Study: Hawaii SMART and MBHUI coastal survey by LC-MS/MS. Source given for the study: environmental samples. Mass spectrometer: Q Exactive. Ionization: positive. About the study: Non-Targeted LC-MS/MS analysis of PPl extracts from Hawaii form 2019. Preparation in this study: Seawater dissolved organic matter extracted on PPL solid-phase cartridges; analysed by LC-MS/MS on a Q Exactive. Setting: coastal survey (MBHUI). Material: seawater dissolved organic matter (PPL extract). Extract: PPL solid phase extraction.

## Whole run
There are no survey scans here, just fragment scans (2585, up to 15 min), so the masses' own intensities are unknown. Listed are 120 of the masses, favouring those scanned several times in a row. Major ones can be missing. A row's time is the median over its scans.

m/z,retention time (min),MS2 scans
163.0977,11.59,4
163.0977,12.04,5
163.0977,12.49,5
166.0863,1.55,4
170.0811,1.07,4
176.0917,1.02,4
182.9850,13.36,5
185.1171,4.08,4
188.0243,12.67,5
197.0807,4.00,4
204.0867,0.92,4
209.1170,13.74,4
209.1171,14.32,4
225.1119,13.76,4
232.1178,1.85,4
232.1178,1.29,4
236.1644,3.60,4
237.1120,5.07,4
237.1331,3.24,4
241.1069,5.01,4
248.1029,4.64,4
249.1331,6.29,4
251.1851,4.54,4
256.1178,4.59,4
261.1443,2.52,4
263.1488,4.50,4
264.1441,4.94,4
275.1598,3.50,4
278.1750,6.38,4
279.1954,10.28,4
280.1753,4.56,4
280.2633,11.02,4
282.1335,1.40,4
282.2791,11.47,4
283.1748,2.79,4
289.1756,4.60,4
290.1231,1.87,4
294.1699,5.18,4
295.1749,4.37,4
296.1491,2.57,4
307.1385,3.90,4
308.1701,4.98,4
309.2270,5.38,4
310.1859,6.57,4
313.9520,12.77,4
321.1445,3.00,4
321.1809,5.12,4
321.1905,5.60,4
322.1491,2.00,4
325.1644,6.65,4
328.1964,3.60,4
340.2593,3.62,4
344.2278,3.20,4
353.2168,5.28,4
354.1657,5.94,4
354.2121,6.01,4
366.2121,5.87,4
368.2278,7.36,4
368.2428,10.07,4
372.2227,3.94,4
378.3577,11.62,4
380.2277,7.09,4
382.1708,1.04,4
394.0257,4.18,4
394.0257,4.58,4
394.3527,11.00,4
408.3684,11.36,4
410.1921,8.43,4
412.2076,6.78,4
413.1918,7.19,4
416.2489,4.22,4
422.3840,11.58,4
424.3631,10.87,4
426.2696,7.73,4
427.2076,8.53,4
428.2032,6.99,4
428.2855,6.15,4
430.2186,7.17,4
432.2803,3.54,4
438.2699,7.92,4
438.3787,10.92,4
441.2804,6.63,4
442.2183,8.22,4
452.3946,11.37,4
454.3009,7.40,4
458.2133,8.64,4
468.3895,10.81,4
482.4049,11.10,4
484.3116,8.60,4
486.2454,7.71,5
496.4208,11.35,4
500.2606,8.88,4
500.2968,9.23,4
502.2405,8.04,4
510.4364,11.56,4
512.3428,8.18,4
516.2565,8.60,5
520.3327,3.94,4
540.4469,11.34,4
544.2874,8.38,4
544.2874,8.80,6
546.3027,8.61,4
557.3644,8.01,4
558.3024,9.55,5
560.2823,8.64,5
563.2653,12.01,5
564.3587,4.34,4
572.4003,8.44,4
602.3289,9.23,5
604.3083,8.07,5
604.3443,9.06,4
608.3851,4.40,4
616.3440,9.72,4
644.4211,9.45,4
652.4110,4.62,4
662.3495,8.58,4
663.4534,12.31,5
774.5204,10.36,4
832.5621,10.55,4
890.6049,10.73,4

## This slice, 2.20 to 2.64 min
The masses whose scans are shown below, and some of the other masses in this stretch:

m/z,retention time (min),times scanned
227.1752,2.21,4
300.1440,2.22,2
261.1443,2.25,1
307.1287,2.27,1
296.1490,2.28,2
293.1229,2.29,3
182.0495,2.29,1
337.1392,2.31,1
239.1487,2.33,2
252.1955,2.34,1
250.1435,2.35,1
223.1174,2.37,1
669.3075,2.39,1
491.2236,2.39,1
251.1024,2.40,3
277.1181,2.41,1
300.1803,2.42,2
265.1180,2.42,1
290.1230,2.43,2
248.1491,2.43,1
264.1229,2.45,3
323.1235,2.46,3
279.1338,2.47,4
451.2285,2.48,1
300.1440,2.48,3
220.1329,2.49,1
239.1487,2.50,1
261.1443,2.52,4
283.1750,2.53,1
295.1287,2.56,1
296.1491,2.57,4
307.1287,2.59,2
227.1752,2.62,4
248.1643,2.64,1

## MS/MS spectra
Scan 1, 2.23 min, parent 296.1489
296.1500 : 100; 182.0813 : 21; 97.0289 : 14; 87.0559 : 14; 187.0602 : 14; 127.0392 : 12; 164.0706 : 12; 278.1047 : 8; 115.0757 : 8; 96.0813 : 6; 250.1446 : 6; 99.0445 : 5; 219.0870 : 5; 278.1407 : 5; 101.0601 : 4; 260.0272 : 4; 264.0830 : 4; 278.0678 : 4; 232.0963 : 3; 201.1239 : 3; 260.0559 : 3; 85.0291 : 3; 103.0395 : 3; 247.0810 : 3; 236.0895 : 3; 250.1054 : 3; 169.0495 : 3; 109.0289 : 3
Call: C15H22NO5+; most likely C15H21NO5 as [M+H]+. No structure assigned.
Annotated peaks: 296.1500 = C15H22NO5+ precursor; 250.1446 = C14H20NO3+ loss of CH2O2; 187.0602 = C8H11O5+ loss of C7H11N; 182.0813 = C9H12NO3+ loss of C6H10O2; 169.0495 = C8H9O4+ loss of C7H13NO; 164.0706 = C9H10NO2+ loss of C6H12O3; 127.0392 = C6H7O3+ loss of C9H15NO2; 115.0757 = C6H11O2+ loss of C9H11NO3; 109.0289 = C6H5O2+ loss of C9H17NO3; 103.0395 = C4H7O3+ loss of C11H15NO2; 101.0601 = C5H9O2+ loss of C10H13NO3; 99.0445 = C5H7O2+ loss of C10H15NO3; 97.0289 = C5H5O2+ loss of C10H17NO3; 96.0813 = C6H10N+; 85.0291 = C4H5O2+

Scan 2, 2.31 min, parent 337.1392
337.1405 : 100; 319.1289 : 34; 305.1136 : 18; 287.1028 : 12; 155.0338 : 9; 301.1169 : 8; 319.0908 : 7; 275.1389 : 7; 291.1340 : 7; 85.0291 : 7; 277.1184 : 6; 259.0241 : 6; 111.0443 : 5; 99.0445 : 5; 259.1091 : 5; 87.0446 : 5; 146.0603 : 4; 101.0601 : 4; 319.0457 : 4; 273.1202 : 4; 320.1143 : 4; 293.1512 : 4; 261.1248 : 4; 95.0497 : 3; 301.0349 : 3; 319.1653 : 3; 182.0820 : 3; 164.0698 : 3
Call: Ion formula probably C16H21N2O6+.
Annotated peaks: 337.1405 = C16H21N2O6+ precursor; 320.1143 = C16H18NO6+ loss of NH3; 319.1289 = C16H19N2O5+ loss of H2O; 305.1136 = C15H17N2O5+ loss of CH4O; 293.1512 = C15H21N2O4+ loss of CO2; 291.1340 = C15H19N2O4+ loss of CH2O2; 287.1028 = C15H15N2O4+; 277.1184 = C14H17N2O4+ loss of C2H4O2; 261.1248 = C14H17N2O3+ loss of C2H4O3; 259.1091 = C14H15N2O3+ loss of C2H6O3; 182.0820 = C9H12NO3+ loss of C7H9NO3; 155.0338 = C7H7O4+ loss of C9H14N2O2; 146.0603 = C9H8NO+ loss of C7H13NO5; 111.0443 = C6H7O2+; 101.0601 = C5H9O2+; 99.0445 = C5H7O2+; 95.0497 = C6H7O+; 87.0446 = C4H7O2+; 85.0291 = C4H5O2+

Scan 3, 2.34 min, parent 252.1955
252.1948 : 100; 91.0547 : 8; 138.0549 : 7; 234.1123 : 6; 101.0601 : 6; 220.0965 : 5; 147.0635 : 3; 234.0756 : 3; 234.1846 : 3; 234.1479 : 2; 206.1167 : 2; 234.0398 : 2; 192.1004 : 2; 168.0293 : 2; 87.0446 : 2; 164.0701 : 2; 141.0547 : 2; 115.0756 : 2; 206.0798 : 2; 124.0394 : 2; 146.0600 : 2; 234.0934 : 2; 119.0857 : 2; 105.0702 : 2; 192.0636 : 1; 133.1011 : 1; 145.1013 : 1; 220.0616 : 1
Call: Small ions: 138.0549 C7H8NO2+, 124.0394 C6H6NO2+, 119.0857 C9H11+, 115.0756 C6H11O2+, 105.0702 C8H9+, 101.0601 C5H9O2+, 91.0547 C7H7+, 87.0446 C4H7O2+. Often a marker: 91.0547 (benzyl or tropylium); isomers are possible. Formula: undetermined. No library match.

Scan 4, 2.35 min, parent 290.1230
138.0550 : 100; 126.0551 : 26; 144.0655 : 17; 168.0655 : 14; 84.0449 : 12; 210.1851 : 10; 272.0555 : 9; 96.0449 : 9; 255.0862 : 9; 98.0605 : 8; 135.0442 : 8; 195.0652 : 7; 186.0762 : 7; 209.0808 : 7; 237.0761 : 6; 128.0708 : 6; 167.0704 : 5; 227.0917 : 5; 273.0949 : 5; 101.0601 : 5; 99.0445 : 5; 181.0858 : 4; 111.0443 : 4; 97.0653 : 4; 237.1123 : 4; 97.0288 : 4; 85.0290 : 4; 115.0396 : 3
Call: Composition C12H20NO7+; not identified further. Likely class: Organooxygen compounds.
Structure candidates for C12H19NO7 [M+H]+, most likely first: 13% C=C(C)C(=O)OC1OC(CO)C(O)C(O)C1NC(C)=O; 4% CC(=O)N(C(=O)C1CC1)C1C(O)OC(CO)C(O)C1O (in silico); 3% C=C(C)C(=O)OCC1OC(O)C(NC(C)=O)C(O)C1O; 80% other
Annotated peaks: 255.0862 = C12H15O6+ loss of H2O + NH3; 237.0761 = C12H13O5+ loss of 2 H2O + NH3; 227.0917 = C11H15O5+ loss of CH5NO2; 209.0808 = C11H13O4+; 195.0652 = C10H11O4+; 186.0762 = C8H12NO4+ loss of C4H8O3; 181.0858 = C10H13O3+ loss of C2H7NO4; 168.0655 = C8H10NO3+ loss of C4H10O4; 167.0704 = C9H11O3+ loss of C3H9NO4; 144.0655 = C6H10NO3+ loss of C6H10O4; 138.0550 = C7H8NO2+ loss of C5H12O5; 135.0442 = C8H7O2+; 128.0708 = C6H10NO2+ loss of C6H10O5; 126.0551 = C6H8NO2+ loss of C6H12O5; 101.0601 = C5H9O2+ loss of C7H11NO5; 99.0445 = C5H7O2+ loss of C7H13NO5; 98.0605 = C5H8NO+ loss of C7H12O6; 96.0449 = C5H6NO+ loss of C7H14O6; 84.0449 = C4H6NO+

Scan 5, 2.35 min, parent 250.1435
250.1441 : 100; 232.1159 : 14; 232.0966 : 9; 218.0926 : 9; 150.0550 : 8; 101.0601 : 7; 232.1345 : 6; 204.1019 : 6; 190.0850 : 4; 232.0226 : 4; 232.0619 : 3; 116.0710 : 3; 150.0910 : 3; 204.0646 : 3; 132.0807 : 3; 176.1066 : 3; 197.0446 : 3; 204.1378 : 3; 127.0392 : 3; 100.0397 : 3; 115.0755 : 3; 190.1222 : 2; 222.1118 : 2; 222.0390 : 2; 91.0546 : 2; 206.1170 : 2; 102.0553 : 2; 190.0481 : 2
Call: Ion formula probably C14H20NO3+.

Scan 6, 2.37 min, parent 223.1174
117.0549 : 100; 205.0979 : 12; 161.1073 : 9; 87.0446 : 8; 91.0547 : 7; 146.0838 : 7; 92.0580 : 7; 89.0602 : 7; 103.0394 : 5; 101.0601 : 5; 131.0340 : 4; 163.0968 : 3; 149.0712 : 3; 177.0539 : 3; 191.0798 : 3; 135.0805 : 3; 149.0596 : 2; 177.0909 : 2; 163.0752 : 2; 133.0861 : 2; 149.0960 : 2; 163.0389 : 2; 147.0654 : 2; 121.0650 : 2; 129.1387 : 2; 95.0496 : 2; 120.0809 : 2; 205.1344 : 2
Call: C9H19O6+; most likely C9H18O6 as [M+H]+. No structure assigned.
Annotated peaks: 117.0549 = C5H9O3+ loss of C4H10O3; 103.0394 = C4H7O3+ loss of C5H12O3; 101.0601 = C5H9O2+ loss of C4H10O4; 91.0547 = C7H7+; 89.0602 = C4H9O2+ loss of C5H10O4; 87.0446 = C4H7O2+ loss of C5H12O4

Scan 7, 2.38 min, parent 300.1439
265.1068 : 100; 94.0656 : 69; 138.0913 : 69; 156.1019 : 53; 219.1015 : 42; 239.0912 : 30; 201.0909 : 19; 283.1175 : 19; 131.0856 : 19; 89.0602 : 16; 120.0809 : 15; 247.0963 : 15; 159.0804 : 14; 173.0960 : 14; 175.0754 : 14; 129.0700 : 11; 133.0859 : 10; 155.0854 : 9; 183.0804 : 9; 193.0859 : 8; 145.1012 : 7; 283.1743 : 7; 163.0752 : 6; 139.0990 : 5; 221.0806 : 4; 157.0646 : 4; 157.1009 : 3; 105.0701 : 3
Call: Composition C14H22NO6+; not identified further.
Annotated peaks: 247.0963 = C14H15O4+ loss of 2 H2O + NH3; 239.0912 = C12H15O5+ loss of C2H7NO; 219.1015 = C13H15O3+; 201.0909 = C13H13O2+; 193.0859 = C11H13O3+ loss of C3H9NO3; 183.0804 = C13H11O+; 175.0754 = C11H11O2+; 173.0960 = C12H13O+; 163.0752 = C10H11O2+ loss of C4H11NO4; 159.0804 = C11H11O+; 156.1019 = C8H14NO2+ loss of C6H8O4; 155.0854 = C12H11+; 145.1012 = C11H13+ loss of C3H9NO6; 133.0859 = C6H13O3+ loss of C8H9NO3; 131.0856 = C10H11+ loss of C4H11NO6; 129.0700 = C10H9+; 89.0602 = C4H9O2+

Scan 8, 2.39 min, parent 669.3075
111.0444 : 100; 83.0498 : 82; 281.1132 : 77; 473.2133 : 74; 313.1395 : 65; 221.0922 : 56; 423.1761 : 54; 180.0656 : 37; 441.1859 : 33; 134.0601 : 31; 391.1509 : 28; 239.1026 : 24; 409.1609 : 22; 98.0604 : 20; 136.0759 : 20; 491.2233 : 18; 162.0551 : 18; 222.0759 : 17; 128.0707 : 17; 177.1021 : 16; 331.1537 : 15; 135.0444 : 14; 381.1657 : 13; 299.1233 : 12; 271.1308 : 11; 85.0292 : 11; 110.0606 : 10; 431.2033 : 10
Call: Small ions: 136.0759 C8H10NO+, 134.0601 C8H8NO+, 128.0707 C6H10NO2+, 111.0444 C6H7O2+, 110.0606 C6H8NO+, 98.0604 C5H8NO+, 83.0498 C5H7O+. Often a marker: 136.0759 (tyrosine immonium); isomers are possible. Formula: undetermined. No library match.

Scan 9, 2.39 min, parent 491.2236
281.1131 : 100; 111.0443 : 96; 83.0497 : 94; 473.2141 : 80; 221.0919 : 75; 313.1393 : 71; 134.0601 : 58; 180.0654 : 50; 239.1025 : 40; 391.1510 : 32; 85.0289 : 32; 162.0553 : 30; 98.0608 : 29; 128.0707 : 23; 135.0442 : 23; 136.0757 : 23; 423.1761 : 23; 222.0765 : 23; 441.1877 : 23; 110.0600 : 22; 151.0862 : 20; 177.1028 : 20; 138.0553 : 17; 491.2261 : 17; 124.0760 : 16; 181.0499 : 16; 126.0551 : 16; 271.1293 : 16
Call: Precursor loses H2O to 473.2141. Small ions: 138.0553 C7H8NO2+, 136.0757 C8H10NO+, 134.0601 C8H8NO+, 128.0707 C6H10NO2+, 126.0551 C6H8NO2+, 124.0760 C7H10NO+, 111.0443 C6H7O2+, 110.0600 C6H8NO+, 98.0608 C5H8NO+, 85.0289 C4H5O2+, 83.0497 C5H7O+. Often a marker: 136.0757 (tyrosine immonium); isomers are possible. Formula: undetermined. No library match.

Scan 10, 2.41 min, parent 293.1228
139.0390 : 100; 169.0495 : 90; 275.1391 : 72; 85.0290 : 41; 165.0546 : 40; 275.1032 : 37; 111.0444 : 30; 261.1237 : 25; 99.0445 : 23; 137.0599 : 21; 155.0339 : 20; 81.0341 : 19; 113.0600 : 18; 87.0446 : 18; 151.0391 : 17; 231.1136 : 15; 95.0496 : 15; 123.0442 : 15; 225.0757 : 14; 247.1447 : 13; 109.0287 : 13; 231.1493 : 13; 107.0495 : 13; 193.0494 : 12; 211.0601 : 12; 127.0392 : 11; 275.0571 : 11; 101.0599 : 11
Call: C12H21O8+; most likely C12H20O8 as [M+H]+. No structure assigned.
Annotated peaks: 225.0757 = C11H13O5+; 211.0601 = C10H11O5+; 193.0494 = C10H9O4+; 165.0546 = C9H9O3+; 155.0339 = C7H7O4+; 151.0391 = C8H7O3+; 139.0390 = C7H7O3+; 137.0599 = C8H9O2+; 127.0392 = C6H7O3+ loss of C6H14O5; 123.0442 = C7H7O2+; 113.0600 = C6H9O2+ loss of C6H12O6; 111.0444 = C6H7O2+ loss of C6H14O6; 109.0287 = C6H5O2+; 107.0495 = C7H7O+; 101.0599 = C5H9O2+ loss of C7H12O6; 99.0445 = C5H7O2+ loss of C7H14O6; 95.0496 = C6H7O+ loss of C6H14O7; 87.0446 = C4H7O2+; 85.0290 = C4H5O2+; 81.0341 = C5H5O+

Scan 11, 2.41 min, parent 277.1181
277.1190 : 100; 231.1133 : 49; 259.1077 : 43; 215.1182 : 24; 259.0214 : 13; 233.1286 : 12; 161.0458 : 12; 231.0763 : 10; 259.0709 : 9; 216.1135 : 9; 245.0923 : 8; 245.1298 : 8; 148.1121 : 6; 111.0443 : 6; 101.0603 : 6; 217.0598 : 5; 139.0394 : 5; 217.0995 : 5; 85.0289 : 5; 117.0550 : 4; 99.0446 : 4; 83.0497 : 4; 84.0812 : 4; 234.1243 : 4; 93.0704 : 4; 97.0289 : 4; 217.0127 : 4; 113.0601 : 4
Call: C14H17N2O4+; most likely C14H16N2O4 as [M+H]+. No structure assigned.
Annotated peaks: 277.1190 = C14H17N2O4+ precursor; 259.1077 = C14H15N2O3+ loss of H2O; 245.0923 = C13H13N2O3+ loss of CH4O; 233.1286 = C13H17N2O2+ loss of CO2; 231.1133 = C13H15N2O2+ loss of CH2O2; 231.0763 = C12H11N2O3+ loss of C2H6O; 215.1182 = C13H15N2O+ loss of CH2O3; 148.1121 = C10H14N+ loss of C4H3NO4; 139.0394 = C7H7O3+ loss of C7H10N2O; 117.0550 = C5H9O3+ loss of C9H8N2O; 113.0601 = C6H9O2+ loss of C8H8N2O2; 111.0443 = C6H7O2+ loss of C8H10N2O2; 101.0603 = C5H9O2+ loss of C9H8N2O2; 99.0446 = C5H7O2+ loss of C9H10N2O2; 97.0289 = C5H5O2+ loss of C9H12N2O2; 93.0704 = C7H9+ loss of C7H8N2O4; 85.0289 = C4H5O2+ loss of C10H12N2O2; 84.0812 = C5H10N+ loss of C9H7NO4; 83.0497 = C5H7O+ loss of C9H10N2O3

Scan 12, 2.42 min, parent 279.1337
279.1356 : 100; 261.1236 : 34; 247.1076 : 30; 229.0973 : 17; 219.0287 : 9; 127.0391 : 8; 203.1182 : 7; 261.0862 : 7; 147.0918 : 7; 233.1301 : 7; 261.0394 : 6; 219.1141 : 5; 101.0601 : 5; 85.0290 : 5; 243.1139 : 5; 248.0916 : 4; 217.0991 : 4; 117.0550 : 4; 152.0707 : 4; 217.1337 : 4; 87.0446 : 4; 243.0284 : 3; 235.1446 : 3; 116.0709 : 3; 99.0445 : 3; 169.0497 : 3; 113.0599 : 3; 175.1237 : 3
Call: C14H19N2O4+; most likely C14H18N2O4 as [M+H]+. No structure assigned.
Annotated peaks: 279.1356 = C14H19N2O4+ precursor; 261.1236 = C14H17N2O3+ loss of H2O; 248.0916 = C13H14NO4+ loss of CH5N; 247.1076 = C13H15N2O3+ loss of CH4O; 243.1139 = C14H15N2O2+ loss of 2 H2O; 235.1446 = C13H19N2O2+ loss of CO2; 233.1301 = C13H17N2O2+ loss of CH2O2; 229.0973 = C13H13N2O2+; 219.1141 = C12H15N2O2+ loss of C2H4O2; 217.1337 = C13H17N2O+ loss of CH2O3; 203.1182 = C12H15N2O+ loss of C2H4O3; 175.1237 = C11H15N2+ loss of C3H4O4; 169.0497 = C8H9O4+ loss of C6H10N2; 152.0707 = C8H10NO2+ loss of C6H9NO2; 147.0918 = C9H11N2+ loss of C5H8O4; 127.0391 = C6H7O3+ loss of C8H12N2O; 117.0550 = C5H9O3+ loss of C9H10N2O; 116.0709 = C5H10NO2+ loss of C9H9NO2; 113.0599 = C6H9O2+ loss of C8H10N2O2; 101.0601 = C5H9O2+ loss of C9H10N2O2; 99.0445 = C5H7O2+ loss of C9H12N2O2; 87.0446 = C4H7O2+ loss of C10H12N2O2; 85.0290 = C4H5O2+ loss of C10H14N2O2

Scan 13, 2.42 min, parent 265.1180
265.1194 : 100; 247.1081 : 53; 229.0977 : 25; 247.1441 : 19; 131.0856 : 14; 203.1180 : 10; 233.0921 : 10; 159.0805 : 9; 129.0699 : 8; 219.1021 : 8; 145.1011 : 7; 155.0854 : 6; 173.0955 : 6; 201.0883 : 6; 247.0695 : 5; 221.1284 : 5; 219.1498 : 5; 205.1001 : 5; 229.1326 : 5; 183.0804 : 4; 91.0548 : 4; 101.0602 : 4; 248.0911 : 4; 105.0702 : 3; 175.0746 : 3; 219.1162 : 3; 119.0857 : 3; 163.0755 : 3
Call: Composition C13H17N2O4+; not identified further.
Annotated peaks: 265.1194 = C13H17N2O4+ precursor; 247.1081 = C13H15N2O3+ loss of H2O; 233.0921 = C12H13N2O3+ loss of CH4O; 229.0977 = C13H13N2O2+ loss of 2 H2O; 221.1284 = C12H17N2O2+ loss of CO2; 203.1180 = C12H15N2O+ loss of CH2O3; 201.0883 = C8H13N2O4+ loss of C5H4; 163.0755 = C10H11O2+ loss of C3H6N2O2; 159.0805 = C11H11O+ loss of C2H6N2O3; 155.0854 = C12H11+ loss of CH6N2O4; 145.1011 = C11H13+ loss of C2H4N2O4; 131.0856 = C10H11+ loss of C3H6N2O4; 129.0699 = C10H9+ loss of C3H8N2O4; 119.0857 = C9H11+ loss of C4H6N2O4; 105.0702 = C8H9+ loss of C5H8N2O4; 101.0602 = C5H9O2+ loss of C8H8N2O2; 91.0548 = C7H7+ loss of C6H10N2O4

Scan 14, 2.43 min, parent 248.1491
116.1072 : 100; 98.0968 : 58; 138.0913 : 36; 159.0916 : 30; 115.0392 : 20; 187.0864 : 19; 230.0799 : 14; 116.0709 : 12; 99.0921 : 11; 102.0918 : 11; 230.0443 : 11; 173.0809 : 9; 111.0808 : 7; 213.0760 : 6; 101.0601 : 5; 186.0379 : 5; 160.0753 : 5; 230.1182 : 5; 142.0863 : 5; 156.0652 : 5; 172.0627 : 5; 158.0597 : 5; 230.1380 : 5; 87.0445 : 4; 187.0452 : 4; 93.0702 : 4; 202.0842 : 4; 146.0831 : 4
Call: Ion formula probably C11H22NO5+.
Annotated peaks: 173.0809 = C8H13O4+ loss of C3H9NO; 160.0753 = C10H10NO+; 142.0863 = C7H12NO2+ loss of C4H10O3; 138.0913 = C8H12NO+; 116.1072 = C6H14NO+ loss of C5H8O4; 116.0709 = C5H10NO2+ loss of C6H12O3; 115.0392 = C5H7O3+ loss of C6H15NO2; 111.0808 = C7H11O+ loss of C4H11NO4; 102.0918 = C5H12NO+ loss of C6H10O4; 101.0601 = C5H9O2+ loss of C6H13NO3; 98.0968 = C6H12N+ loss of C5H10O5; 93.0702 = C7H9+; 87.0445 = C4H7O2+ loss of C7H15NO3

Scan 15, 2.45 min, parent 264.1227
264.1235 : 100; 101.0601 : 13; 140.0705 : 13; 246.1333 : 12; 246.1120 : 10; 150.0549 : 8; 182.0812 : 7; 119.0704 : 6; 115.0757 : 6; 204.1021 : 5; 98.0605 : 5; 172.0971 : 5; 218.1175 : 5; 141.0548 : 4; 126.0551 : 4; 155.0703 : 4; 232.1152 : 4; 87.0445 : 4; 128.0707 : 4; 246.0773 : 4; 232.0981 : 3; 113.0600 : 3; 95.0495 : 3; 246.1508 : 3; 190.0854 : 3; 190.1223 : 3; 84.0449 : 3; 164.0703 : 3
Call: C14H18NO4+; most likely C14H17NO4 as [M+H]+. No structure assigned.
Annotated peaks: 264.1235 = C14H18NO4+ precursor; 232.0981 = C13H14NO3+ loss of CH4O; 218.1175 = C13H16NO2+ loss of CH2O2; 204.1021 = C12H14NO2+ loss of C2H4O2; 190.1223 = C12H16NO+ loss of C2H2O3; 182.0812 = C9H12NO3+ loss of C5H6O; 172.0971 = C8H14NO3+ loss of C6H4O; 164.0703 = C9H10NO2+ loss of C5H8O2; 155.0703 = C8H11O3+ loss of C6H7NO; 150.0549 = C8H8NO2+ loss of C6H10O2; 141.0548 = C7H9O3+ loss of C7H9NO; 140.0705 = C7H10NO2+ loss of C7H8O2; 128.0707 = C6H10NO2+ loss of C8H8O2; 126.0551 = C6H8NO2+ loss of C8H10O2; 119.0704 = C5H11O3+ loss of C9H7NO; 115.0757 = C6H11O2+ loss of C8H7NO2; 113.0600 = C6H9O2+ loss of C8H9NO2; 101.0601 = C5H9O2+ loss of C9H9NO2; 98.0605 = C5H8NO+ loss of C9H10O3; 95.0495 = C6H7O+ loss of C8H11NO3; 87.0445 = C4H7O2+ loss of C10H11NO2; 84.0449 = C4H6NO+ loss of C10H12O3

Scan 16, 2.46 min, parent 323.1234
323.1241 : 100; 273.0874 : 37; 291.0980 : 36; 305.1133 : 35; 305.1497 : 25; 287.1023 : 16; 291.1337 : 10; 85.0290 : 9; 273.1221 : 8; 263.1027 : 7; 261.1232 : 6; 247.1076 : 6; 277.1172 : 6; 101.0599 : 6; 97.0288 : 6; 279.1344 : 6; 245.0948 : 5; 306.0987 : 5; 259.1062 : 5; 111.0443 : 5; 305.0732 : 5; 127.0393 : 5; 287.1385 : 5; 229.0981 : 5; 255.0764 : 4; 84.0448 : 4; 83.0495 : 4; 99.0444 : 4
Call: Composition C15H19N2O6+; not identified further.
Annotated peaks: 323.1241 = C15H19N2O6+ precursor; 306.0987 = C15H16NO6+ loss of NH3; 305.1133 = C15H17N2O5+ loss of H2O; 291.0980 = C14H15N2O5+ loss of CH4O; 279.1344 = C14H19N2O4+ loss of CO2; 273.0874 = C14H13N2O4+; 263.1027 = C13H15N2O4+ loss of C2H4O2; 259.1062 = C11H17NO6+•; 255.0764 = C14H11N2O3+; 247.1076 = C13H15N2O3+ loss of C2H4O3; 229.0981 = C13H13N2O2+ loss of C2H6O4; 127.0393 = C6H7O3+ loss of C9H12N2O3; 111.0443 = C6H7O2+; 101.0599 = C5H9O2+; 99.0444 = C5H7O2+; 97.0288 = C5H5O2+; 85.0290 = C4H5O2+; 84.0448 = C4H6NO+; 83.0495 = C5H7O+

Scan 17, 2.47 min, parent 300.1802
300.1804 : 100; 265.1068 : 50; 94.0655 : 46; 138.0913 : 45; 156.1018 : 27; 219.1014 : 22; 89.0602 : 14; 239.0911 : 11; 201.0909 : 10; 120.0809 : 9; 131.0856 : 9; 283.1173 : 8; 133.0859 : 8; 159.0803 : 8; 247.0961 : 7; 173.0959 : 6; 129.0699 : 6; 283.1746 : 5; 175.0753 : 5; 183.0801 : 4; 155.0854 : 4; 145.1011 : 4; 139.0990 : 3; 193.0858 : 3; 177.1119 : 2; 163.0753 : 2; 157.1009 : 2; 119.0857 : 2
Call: Composition C15H26NO5+; not identified further.
Annotated peaks: 300.1804 = C15H26NO5+ precursor; 219.1014 = C13H15O3+; 201.0909 = C13H13O2+; 183.0801 = C13H11O+; 177.1119 = C8H17O4+ loss of C7H9NO; 173.0959 = C12H13O+; 159.0803 = C11H11O+; 156.1018 = C8H14NO2+ loss of C7H12O3; 155.0854 = C12H11+; 145.1011 = C11H13+; 138.0913 = C8H12NO+ loss of C7H14O4; 133.0859 = C6H13O3+ loss of C9H13NO2; 131.0856 = C10H11+; 129.0699 = C10H9+; 120.0809 = C8H10N+ loss of C7H16O5; 94.0655 = C6H8N+; 89.0602 = C4H9O2+

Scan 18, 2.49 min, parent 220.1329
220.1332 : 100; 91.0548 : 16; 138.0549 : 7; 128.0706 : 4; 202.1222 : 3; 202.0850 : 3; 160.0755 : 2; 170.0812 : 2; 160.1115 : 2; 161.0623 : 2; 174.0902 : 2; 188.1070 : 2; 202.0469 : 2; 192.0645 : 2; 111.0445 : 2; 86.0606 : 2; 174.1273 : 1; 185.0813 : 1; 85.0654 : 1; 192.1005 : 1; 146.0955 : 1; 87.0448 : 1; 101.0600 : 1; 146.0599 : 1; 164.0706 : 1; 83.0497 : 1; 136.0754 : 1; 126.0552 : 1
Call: Composition C13H18NO2+; not identified further.
Annotated peaks: 220.1332 = C13H18NO2+ precursor; 188.1070 = C12H14NO+ loss of CH4O; 174.1273 = C12H16N+ loss of CH2O2; 164.0706 = C9H10NO2+ loss of C4H8; 160.0755 = C10H10NO+ loss of C3H8O; 146.0599 = C9H8NO+ loss of C4H10O; 138.0549 = C7H8NO2+ loss of C6H10; 136.0754 = C8H10NO+ loss of C5H8O; 128.0706 = C6H10NO2+ loss of C7H8; 126.0552 = C6H8NO2+ loss of C7H10; 111.0445 = C6H7O2+ loss of C7H11N; 101.0600 = C5H9O2+ loss of C8H9N; 91.0548 = C7H7+ loss of C6H11NO2; 87.0448 = C4H7O2+ loss of C9H11N; 86.0606 = C4H8NO+ loss of C9H10O; 85.0654 = C5H9O+ loss of C8H9NO; 83.0497 = C5H7O+ loss of C8H11NO

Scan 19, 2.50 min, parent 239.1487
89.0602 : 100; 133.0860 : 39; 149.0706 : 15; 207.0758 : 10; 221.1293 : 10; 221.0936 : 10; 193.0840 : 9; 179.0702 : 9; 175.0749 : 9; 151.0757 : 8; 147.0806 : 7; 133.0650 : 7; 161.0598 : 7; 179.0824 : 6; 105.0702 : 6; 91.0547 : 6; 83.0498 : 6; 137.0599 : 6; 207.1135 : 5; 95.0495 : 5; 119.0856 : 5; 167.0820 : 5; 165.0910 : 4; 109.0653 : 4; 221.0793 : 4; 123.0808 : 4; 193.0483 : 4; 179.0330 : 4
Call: Ranked ion formulas (unconfirmed): C10H23O6+, score 0.58. The first would be C10H22O6 as [M+H]+. Assuming C10H23O6+: assigned ions: 151.0757 C9H11O2+, 137.0599 C8H9O2+, 133.0860 C6H13O3+, 123.0808 C8H11O+, 119.0856 C9H11+, 109.0653 C7H9O+, 105.0702 C8H9+, 95.0495 C6H7O+, 91.0547 C7H7+, 89.0602 C4H9O2+, 83.0498 C5H7O+. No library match.

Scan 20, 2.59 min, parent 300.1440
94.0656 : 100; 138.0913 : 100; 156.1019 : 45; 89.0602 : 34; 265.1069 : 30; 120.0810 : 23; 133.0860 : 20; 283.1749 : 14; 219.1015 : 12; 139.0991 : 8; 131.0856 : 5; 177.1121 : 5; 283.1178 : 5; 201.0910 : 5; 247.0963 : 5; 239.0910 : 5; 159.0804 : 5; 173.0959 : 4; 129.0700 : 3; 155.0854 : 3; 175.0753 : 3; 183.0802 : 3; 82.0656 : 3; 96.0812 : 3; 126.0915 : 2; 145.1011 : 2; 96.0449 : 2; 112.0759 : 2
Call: Composition C14H22NO6+; not identified further.
Annotated peaks: 283.1178 = C14H19O6+ loss of NH3; 247.0963 = C14H15O4+ loss of 2 H2O + NH3; 219.1015 = C13H15O3+; 201.0910 = C13H13O2+; 177.1121 = C8H17O4+ loss of C6H5NO2; 159.0804 = C11H11O+; 156.1019 = C8H14NO2+ loss of C6H8O4; 133.0860 = C6H13O3+ loss of C8H9NO3; 131.0856 = C10H11+ loss of C4H11NO6; 89.0602 = C4H9O2+

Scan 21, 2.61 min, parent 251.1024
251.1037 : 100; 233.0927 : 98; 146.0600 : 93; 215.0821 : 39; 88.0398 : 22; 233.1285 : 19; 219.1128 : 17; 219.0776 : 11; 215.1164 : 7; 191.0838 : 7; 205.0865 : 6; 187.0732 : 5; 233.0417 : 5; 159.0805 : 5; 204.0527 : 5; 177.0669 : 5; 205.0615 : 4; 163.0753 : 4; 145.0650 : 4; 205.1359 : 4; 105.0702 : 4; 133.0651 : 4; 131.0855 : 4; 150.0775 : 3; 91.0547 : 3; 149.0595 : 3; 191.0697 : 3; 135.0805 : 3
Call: Composition C12H15N2O4+; not identified further.
Annotated peaks: 251.1037 = C12H15N2O4+ precursor; 233.0927 = C12H13N2O3+ loss of H2O; 219.0776 = C11H11N2O3+ loss of CH4O; 215.0821 = C12H11N2O2+ loss of 2 H2O; 205.0615 = C10H9N2O3+ loss of C2H6O; 177.0669 = C9H9N2O2+ loss of C3H6O2; 163.0753 = C10H11O2+ loss of C2H4N2O2; 159.0805 = C11H11O+ loss of CH4N2O3; 146.0600 = C9H8NO+ loss of C3H7NO3; 145.0650 = C10H9O+ loss of C2H6N2O3; 88.0398 = C3H6NO2+ loss of C9H9NO2

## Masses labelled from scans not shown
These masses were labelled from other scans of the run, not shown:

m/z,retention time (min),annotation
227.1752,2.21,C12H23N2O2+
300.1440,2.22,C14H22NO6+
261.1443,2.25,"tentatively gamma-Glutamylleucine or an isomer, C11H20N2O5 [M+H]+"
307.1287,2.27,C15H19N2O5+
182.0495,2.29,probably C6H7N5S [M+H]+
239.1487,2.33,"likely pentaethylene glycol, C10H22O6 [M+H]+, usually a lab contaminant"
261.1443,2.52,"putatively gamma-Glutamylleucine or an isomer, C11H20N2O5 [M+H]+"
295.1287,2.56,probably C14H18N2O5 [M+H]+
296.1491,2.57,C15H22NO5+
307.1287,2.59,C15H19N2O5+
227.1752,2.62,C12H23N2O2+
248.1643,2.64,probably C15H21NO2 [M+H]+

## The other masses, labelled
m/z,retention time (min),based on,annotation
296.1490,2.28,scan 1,probably C15H21NO5 [M+H]+
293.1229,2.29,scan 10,probably C12H20O8 [M+H]+
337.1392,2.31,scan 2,tentatively C16H21N2O6+
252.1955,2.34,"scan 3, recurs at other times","unknown (perhaps background, or a peak's tail)"
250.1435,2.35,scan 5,tentatively C14H20NO3+
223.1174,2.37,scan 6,probably C9H18O6 [M+H]+
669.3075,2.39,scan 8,unknown
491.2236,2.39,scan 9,unknown
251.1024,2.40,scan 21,C12H15N2O4+
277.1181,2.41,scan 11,probably C14H16N2O4 [M+H]+
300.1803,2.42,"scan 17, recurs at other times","C15H26NO5+ (perhaps background, or a peak's tail)"
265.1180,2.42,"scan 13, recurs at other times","C13H17N2O4+ (perhaps background, or a peak's tail)"
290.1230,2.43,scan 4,C12H20NO7+
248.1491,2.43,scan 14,tentatively C11H22NO5+
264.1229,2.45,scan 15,probably C14H17NO4 [M+H]+
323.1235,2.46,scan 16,C15H19N2O6+
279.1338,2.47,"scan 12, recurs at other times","probably C14H18N2O4 [M+H]+ (perhaps background, or a peak's tail)"
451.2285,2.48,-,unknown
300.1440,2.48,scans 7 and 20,C14H22NO6+
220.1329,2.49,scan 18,C13H18NO2+
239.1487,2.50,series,"probably a PEG-type polymer or detergent, one of a series 44.026 Da apart in neutral mass"
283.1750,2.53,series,"probably a PEG-type polymer or detergent, one of a series 44.026 Da apart in neutral mass"